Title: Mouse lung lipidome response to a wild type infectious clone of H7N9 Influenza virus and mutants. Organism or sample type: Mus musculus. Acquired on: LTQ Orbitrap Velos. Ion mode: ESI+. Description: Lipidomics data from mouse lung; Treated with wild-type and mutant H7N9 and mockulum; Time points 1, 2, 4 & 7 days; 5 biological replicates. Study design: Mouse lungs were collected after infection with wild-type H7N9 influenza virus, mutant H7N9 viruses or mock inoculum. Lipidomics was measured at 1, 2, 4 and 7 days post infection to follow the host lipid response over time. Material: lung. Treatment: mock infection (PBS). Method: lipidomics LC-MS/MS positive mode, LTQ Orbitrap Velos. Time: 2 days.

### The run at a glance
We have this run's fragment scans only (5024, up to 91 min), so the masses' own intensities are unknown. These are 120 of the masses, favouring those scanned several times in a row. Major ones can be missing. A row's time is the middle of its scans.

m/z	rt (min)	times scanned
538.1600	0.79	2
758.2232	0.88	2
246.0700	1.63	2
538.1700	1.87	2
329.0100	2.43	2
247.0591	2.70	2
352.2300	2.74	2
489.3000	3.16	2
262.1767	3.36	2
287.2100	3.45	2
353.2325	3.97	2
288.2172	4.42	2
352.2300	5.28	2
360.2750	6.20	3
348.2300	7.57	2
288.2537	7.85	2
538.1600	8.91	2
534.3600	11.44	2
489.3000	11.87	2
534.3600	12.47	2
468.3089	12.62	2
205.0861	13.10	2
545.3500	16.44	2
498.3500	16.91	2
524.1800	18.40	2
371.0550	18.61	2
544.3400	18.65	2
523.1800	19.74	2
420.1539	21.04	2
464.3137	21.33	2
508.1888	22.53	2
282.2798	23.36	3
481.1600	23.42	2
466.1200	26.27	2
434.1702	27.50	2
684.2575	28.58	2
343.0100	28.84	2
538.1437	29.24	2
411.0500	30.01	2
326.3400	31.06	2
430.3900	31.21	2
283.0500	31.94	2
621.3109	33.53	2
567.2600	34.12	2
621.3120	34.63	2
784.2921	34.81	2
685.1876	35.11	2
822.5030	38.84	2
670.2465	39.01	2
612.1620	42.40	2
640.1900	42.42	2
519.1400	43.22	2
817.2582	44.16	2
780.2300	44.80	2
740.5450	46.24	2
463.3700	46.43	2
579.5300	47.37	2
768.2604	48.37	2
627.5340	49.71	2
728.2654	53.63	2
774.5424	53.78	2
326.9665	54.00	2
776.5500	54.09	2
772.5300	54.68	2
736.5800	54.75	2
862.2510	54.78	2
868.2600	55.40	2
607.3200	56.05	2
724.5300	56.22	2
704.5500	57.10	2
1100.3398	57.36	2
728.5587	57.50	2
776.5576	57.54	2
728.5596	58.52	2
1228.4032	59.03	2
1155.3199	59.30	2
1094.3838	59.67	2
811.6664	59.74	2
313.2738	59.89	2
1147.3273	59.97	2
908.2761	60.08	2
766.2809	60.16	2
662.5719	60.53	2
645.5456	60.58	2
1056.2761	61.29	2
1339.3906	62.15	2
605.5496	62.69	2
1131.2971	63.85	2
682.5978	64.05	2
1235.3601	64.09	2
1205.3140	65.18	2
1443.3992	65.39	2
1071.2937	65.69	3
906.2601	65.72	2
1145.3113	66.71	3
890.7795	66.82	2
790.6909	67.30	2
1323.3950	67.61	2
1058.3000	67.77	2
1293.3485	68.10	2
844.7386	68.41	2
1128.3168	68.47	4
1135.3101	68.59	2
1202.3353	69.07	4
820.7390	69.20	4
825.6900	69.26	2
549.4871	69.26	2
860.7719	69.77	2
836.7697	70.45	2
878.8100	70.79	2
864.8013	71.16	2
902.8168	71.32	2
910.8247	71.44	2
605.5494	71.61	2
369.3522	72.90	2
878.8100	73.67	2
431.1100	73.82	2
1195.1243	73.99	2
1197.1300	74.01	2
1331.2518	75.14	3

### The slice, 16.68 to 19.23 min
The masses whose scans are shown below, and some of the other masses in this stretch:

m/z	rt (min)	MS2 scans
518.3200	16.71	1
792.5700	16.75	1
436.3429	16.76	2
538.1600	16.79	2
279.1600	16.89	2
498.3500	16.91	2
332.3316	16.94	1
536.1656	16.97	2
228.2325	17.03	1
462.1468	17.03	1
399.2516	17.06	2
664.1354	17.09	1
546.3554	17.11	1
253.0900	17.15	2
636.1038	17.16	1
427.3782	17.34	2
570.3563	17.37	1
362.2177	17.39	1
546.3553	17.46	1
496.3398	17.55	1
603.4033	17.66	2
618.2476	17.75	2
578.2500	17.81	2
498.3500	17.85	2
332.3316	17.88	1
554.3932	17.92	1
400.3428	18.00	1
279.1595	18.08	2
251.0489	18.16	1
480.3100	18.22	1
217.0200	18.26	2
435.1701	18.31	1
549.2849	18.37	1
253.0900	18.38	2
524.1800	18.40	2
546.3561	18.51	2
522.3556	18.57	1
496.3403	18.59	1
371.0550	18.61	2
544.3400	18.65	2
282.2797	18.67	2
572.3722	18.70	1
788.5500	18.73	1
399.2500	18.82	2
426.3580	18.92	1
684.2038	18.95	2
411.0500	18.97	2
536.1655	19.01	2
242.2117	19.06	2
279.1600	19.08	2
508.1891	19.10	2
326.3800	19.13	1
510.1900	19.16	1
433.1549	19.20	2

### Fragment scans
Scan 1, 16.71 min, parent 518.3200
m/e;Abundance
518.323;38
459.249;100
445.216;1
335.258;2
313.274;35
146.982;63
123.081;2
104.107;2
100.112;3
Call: Likely formula C24H50NO7P ([M+Na]+, ion C24H50NNaO7P+). Confidence 1.00. Likely class: Glycerophospholipids.
Fragment ions:
518.323 = C24H50NNaO7P+ precursor
459.249 = C21H41NaO7P+ (loss of C3H9N)
313.274 = C19H37O3+
146.982 = C2H5NaO4P+

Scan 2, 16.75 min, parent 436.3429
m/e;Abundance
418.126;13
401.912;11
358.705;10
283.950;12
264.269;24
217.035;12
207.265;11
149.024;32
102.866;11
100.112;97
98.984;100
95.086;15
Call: Low-mass fragments fit 100.112 C6H14N+, 95.086 C7H11+.

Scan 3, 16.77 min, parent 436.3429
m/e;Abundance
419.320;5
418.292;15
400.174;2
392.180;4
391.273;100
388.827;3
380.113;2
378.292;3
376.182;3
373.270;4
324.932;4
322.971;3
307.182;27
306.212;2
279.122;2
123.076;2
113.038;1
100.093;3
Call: Candidate ion formulas, none certain: C26H46NO4+, score 0.09.

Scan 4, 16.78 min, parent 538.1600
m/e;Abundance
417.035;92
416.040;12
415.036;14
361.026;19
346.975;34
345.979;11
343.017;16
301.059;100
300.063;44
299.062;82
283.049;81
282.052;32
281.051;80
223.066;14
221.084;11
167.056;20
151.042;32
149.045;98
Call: Not annotated.

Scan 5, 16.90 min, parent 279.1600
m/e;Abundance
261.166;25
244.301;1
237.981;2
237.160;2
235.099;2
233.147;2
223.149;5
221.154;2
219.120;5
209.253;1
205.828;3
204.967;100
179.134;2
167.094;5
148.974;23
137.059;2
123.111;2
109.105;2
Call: The ion is C16H23O4+. A better scan would help confirm this. Much of the strong signal is not assigned to this ion.

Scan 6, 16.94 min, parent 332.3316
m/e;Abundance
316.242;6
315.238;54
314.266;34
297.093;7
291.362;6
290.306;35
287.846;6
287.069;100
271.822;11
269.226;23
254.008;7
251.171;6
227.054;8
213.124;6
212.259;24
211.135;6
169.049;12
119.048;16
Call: Best ion formula, uncertain: C23H42N+. A better scan would help confirm this. Much of the strong signal is not assigned to this ion.

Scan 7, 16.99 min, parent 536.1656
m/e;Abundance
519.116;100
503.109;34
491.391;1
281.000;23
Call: Likely siloxane background ion. A better scan would help confirm this. Confidence 0.93.

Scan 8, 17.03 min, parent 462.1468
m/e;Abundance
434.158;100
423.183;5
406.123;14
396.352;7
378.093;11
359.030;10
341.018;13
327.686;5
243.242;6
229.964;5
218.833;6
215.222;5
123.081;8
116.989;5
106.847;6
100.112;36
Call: Low-mass fragments fit 123.081 C8H11O+, 100.112 C6H14N+.

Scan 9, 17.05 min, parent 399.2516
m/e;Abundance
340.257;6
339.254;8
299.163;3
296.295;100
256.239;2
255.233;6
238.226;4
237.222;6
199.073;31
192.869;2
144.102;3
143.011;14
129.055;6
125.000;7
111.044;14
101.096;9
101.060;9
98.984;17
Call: Best ion formula, uncertain: C18H40O7P+.

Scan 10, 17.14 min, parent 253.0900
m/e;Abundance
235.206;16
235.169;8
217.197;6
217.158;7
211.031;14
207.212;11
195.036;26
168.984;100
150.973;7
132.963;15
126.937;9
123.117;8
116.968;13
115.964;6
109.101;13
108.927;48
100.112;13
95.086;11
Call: Low-mass fragments fit 123.117 C9H15+, 109.101 C8H13+, 95.086 C7H11+.

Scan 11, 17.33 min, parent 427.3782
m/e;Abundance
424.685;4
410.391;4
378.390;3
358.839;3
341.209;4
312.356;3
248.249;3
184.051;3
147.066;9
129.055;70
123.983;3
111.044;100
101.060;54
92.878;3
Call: Likely formula C26H50O4 ([M+H]+, ion C26H51O4+). Confidence 0.99. Likely class: Fatty Acyls.
Candidates for C26H50O4 [M+H]+, with the chance of each:
0.21 bis(8-methylnonyl) hexanedioate, CC(C)CCCCCCCOC(=O)CCCCC(=O)OCCCCCCCC(C)C
0.08 didecyl hexanedioate, CCCCCCCCCCOC(=O)CCCCC(=O)OCCCCCCCCCC
0.03 bis(5-methyl-2-propan-2-ylhexyl) hexanedioate, CC(C)CCC(COC(=O)CCCCC(=O)OCC(CCC(C)C)C(C)C)C(C)C
0.68 something else
Fragment ions:
147.066 = C6H11O4+
129.055 = C6H9O3+
111.044 = C6H7O2+
101.060 = C5H9O2+

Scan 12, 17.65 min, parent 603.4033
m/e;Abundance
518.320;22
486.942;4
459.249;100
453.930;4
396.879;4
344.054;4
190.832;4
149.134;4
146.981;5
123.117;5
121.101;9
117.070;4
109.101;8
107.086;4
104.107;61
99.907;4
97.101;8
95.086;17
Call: Low-mass fragments fit 121.101 C9H13+, 109.101 C8H13+, 104.107 C5H14NO+, 97.101 C7H13+, 95.086 C7H11+. Commonly read as 104.107 (choline), though other structures fit.

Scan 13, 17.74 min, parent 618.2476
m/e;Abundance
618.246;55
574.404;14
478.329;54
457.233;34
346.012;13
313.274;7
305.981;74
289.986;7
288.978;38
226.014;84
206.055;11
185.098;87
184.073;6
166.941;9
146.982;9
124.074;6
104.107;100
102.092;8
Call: Candidate ion formulas, none certain: C26H46NNaO10PS+, score 0.13. Low-mass fragments fit 104.107 C5H14NO+, 102.092 C5H12NO+. Commonly read as 104.107 (choline), though other structures fit.

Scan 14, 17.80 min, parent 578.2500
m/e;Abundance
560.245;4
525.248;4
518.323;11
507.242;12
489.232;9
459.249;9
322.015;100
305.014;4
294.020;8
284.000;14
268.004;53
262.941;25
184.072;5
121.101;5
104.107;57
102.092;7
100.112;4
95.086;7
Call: Low-mass fragments fit 121.101 C9H13+, 104.107 C5H14NO+, 102.092 C5H12NO+, 95.086 C7H11+. Commonly read as 104.107 (choline), though other structures fit.

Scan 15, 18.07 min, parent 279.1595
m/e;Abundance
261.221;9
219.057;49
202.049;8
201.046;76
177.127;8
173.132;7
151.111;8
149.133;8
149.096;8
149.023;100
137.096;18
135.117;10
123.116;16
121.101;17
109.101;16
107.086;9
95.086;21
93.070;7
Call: Likely formula C16H22O4 ([M+H]+, ion C16H23O4+). Confidence 0.97. Likely class: Benzene and substituted derivatives.
Fragment ions:
177.127 = C12H17O+
151.111 = C10H15O+
149.133 = C11H17+
149.096 = C10H13O+
149.023 = C8H5O3+
137.096 = C9H13O+
135.117 = C10H15+
123.116 = C9H15+
121.101 = C9H13+
109.101 = C8H13+
107.086 = C8H11+
95.086 = C7H11+
93.070 = C7H9+

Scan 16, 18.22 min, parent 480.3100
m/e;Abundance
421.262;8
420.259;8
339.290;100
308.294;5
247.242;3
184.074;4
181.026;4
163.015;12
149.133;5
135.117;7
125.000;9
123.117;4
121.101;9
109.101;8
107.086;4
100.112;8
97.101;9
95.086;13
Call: Fragments are those of a lysophosphatidylethanolamine. Mass fits LPE 18:1, C23H46NO7P, as [M+H]+.
Fragment ions:
339.290 = C21H39O3+
163.015 = C5H8O4P+
149.133 = C11H17+
135.117 = C10H15+
123.117 = C9H15+
121.101 = C9H13+
109.101 = C8H13+
100.112 = C6H14N+
97.101 = C7H13+
95.086 = C7H11+

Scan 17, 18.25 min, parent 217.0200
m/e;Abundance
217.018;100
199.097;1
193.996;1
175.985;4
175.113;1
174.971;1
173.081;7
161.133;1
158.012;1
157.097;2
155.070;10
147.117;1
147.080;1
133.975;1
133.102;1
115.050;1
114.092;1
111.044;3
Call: Unknown.

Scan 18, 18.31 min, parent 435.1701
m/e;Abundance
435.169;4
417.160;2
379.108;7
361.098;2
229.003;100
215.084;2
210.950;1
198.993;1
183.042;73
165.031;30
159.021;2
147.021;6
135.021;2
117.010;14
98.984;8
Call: Likely formula C19H32O7P2 ([M+H]+, ion C19H33O7P2+). Confidence 0.94. Likely class: Benzene and substituted derivatives.
Candidates for C19H32O7P2 [M+H]+, with the chance of each:
0.20 CC(C)(C)c1ccc(OP2OCC(CO)(COP(O)O)CO2)c(C(C)(C)C)c1 (in silico)
0.80 something else
Fragment ions:
435.169 = C19H33O7P2+ precursor
379.108 = C15H25O7P2+ (loss of C4H8)
229.003 = C5H11O6P2+
165.031 = C5H10O4P+
147.021 = C5H8O3P+
98.984 = H4O4P+

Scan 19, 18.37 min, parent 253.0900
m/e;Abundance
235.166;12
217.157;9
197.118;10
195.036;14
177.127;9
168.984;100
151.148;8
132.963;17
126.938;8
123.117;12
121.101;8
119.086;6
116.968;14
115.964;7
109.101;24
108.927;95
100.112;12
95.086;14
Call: Low-mass fragments fit 123.117 C9H15+, 121.101 C9H13+, 119.086 C9H11+, 109.101 C8H13+, 95.086 C7H11+.

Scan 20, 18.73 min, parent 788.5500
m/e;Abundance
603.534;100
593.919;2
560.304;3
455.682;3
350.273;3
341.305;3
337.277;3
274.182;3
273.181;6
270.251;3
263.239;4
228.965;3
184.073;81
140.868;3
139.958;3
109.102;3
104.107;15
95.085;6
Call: Low-mass fragments fit 104.107 C5H14NO+, 95.085 C7H11+.

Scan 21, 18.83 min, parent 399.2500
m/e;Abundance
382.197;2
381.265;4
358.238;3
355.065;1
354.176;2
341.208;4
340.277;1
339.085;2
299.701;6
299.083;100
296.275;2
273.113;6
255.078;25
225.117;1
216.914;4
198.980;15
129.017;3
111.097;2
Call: The ion is C18H40O7P+. A better scan would help confirm this. Much of the strong signal is not assigned to this ion.

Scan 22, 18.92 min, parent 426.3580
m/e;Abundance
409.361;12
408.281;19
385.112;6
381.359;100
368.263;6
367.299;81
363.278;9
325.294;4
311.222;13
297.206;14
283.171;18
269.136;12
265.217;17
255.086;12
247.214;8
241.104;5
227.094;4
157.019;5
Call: Best ion formula, uncertain: C25H48NO4+.

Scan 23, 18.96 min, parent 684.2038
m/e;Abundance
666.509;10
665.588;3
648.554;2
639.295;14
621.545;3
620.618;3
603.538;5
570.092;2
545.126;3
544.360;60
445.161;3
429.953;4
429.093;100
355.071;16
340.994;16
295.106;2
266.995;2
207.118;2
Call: Likely siloxane background ion. A better scan would help confirm this. Confidence 0.93.

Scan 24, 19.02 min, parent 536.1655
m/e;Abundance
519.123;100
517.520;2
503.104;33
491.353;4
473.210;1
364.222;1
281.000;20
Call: Likely siloxane background ion. A better scan would help confirm this. Confidence 0.93.

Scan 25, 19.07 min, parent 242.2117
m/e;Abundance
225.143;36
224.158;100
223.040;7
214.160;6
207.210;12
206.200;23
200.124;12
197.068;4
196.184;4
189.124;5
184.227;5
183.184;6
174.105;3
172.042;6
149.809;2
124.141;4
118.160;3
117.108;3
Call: Best ion formula, uncertain: C14H28NO2+. Much of the strong signal is not assigned to this ion.

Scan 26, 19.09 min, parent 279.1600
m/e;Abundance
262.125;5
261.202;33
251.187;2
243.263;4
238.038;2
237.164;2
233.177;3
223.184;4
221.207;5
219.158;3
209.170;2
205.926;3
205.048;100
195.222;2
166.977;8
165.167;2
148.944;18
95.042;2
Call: The ion is C16H23O4+. A better scan would help confirm this. Much of the strong signal is not assigned to this ion.

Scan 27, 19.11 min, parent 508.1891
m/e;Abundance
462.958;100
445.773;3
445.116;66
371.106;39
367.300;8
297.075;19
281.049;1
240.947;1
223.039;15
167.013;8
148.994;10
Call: Likely siloxane background ion. A better scan would help confirm this. Confidence 0.93.

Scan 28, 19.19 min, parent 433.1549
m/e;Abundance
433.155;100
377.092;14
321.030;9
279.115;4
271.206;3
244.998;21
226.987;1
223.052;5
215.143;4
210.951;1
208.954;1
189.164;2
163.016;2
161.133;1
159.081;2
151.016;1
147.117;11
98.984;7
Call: Precursor loses C4H8 to 377.092. Low-mass fragments fit 161.133 C12H17+, 147.117 C11H15+.

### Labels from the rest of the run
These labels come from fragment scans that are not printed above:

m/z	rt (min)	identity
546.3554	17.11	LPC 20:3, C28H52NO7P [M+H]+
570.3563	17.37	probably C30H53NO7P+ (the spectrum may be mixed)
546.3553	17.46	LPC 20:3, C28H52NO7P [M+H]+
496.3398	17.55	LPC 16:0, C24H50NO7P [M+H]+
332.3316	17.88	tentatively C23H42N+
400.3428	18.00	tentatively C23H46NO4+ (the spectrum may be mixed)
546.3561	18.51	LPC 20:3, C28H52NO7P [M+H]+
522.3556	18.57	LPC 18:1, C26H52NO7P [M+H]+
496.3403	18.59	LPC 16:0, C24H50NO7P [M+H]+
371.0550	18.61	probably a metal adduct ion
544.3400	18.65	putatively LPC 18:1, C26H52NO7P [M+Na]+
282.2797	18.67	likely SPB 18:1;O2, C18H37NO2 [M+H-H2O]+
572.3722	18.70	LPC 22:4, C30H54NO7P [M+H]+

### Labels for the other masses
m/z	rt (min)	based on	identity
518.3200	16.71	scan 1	probably C24H50NO7P [M+Na]+
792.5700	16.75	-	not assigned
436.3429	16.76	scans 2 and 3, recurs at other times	not assigned (perhaps background, or a peak's tail)
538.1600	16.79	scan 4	not assigned
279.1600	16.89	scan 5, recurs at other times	probably C16H23O4+ (the spectrum may be mixed) (perhaps background, or a peak's tail)
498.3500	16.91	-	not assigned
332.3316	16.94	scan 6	tentatively C23H42N+ (the spectrum may be mixed)
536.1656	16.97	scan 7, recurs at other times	probably a siloxane background ion (perhaps background, or a peak's tail)
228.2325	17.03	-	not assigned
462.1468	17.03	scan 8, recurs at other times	not assigned (perhaps background, or a peak's tail)
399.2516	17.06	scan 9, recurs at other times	tentatively C18H40O7P+ (perhaps background, or a peak's tail)
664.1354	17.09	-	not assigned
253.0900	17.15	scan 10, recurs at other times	not assigned (perhaps background, or a peak's tail)
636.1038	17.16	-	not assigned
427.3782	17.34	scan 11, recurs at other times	probably C26H50O4 [M+H]+ (perhaps background, or a peak's tail)
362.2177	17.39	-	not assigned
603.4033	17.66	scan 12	not assigned
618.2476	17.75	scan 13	not assigned
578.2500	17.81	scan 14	not assigned
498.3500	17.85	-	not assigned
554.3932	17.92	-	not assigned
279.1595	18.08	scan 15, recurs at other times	probably C16H22O4 [M+H]+ (perhaps background, or a peak's tail)
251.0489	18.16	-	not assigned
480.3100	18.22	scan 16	LPE 18:1, C23H46NO7P [M+H]+
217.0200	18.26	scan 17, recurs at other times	not assigned (perhaps background, or a peak's tail)
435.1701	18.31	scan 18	probably C19H32O7P2 [M+H]+
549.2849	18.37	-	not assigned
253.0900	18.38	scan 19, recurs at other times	not assigned (perhaps background, or a peak's tail)
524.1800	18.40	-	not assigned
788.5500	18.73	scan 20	not assigned
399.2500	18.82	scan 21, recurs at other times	probably C18H40O7P+ (the spectrum may be mixed) (perhaps background, or a peak's tail)
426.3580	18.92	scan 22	tentatively C25H48NO4+
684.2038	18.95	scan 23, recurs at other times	probably a siloxane background ion (perhaps background, or a peak's tail)
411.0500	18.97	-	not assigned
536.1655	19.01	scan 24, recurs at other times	probably a siloxane background ion (perhaps background, or a peak's tail)
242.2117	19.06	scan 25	tentatively C14H28NO2+ (the spectrum may be mixed)
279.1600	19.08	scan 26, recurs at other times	probably C16H23O4+ (the spectrum may be mixed) (perhaps background, or a peak's tail)
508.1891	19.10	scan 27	probably a siloxane background ion
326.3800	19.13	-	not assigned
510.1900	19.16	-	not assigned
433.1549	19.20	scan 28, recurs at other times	not assigned (perhaps background, or a peak's tail)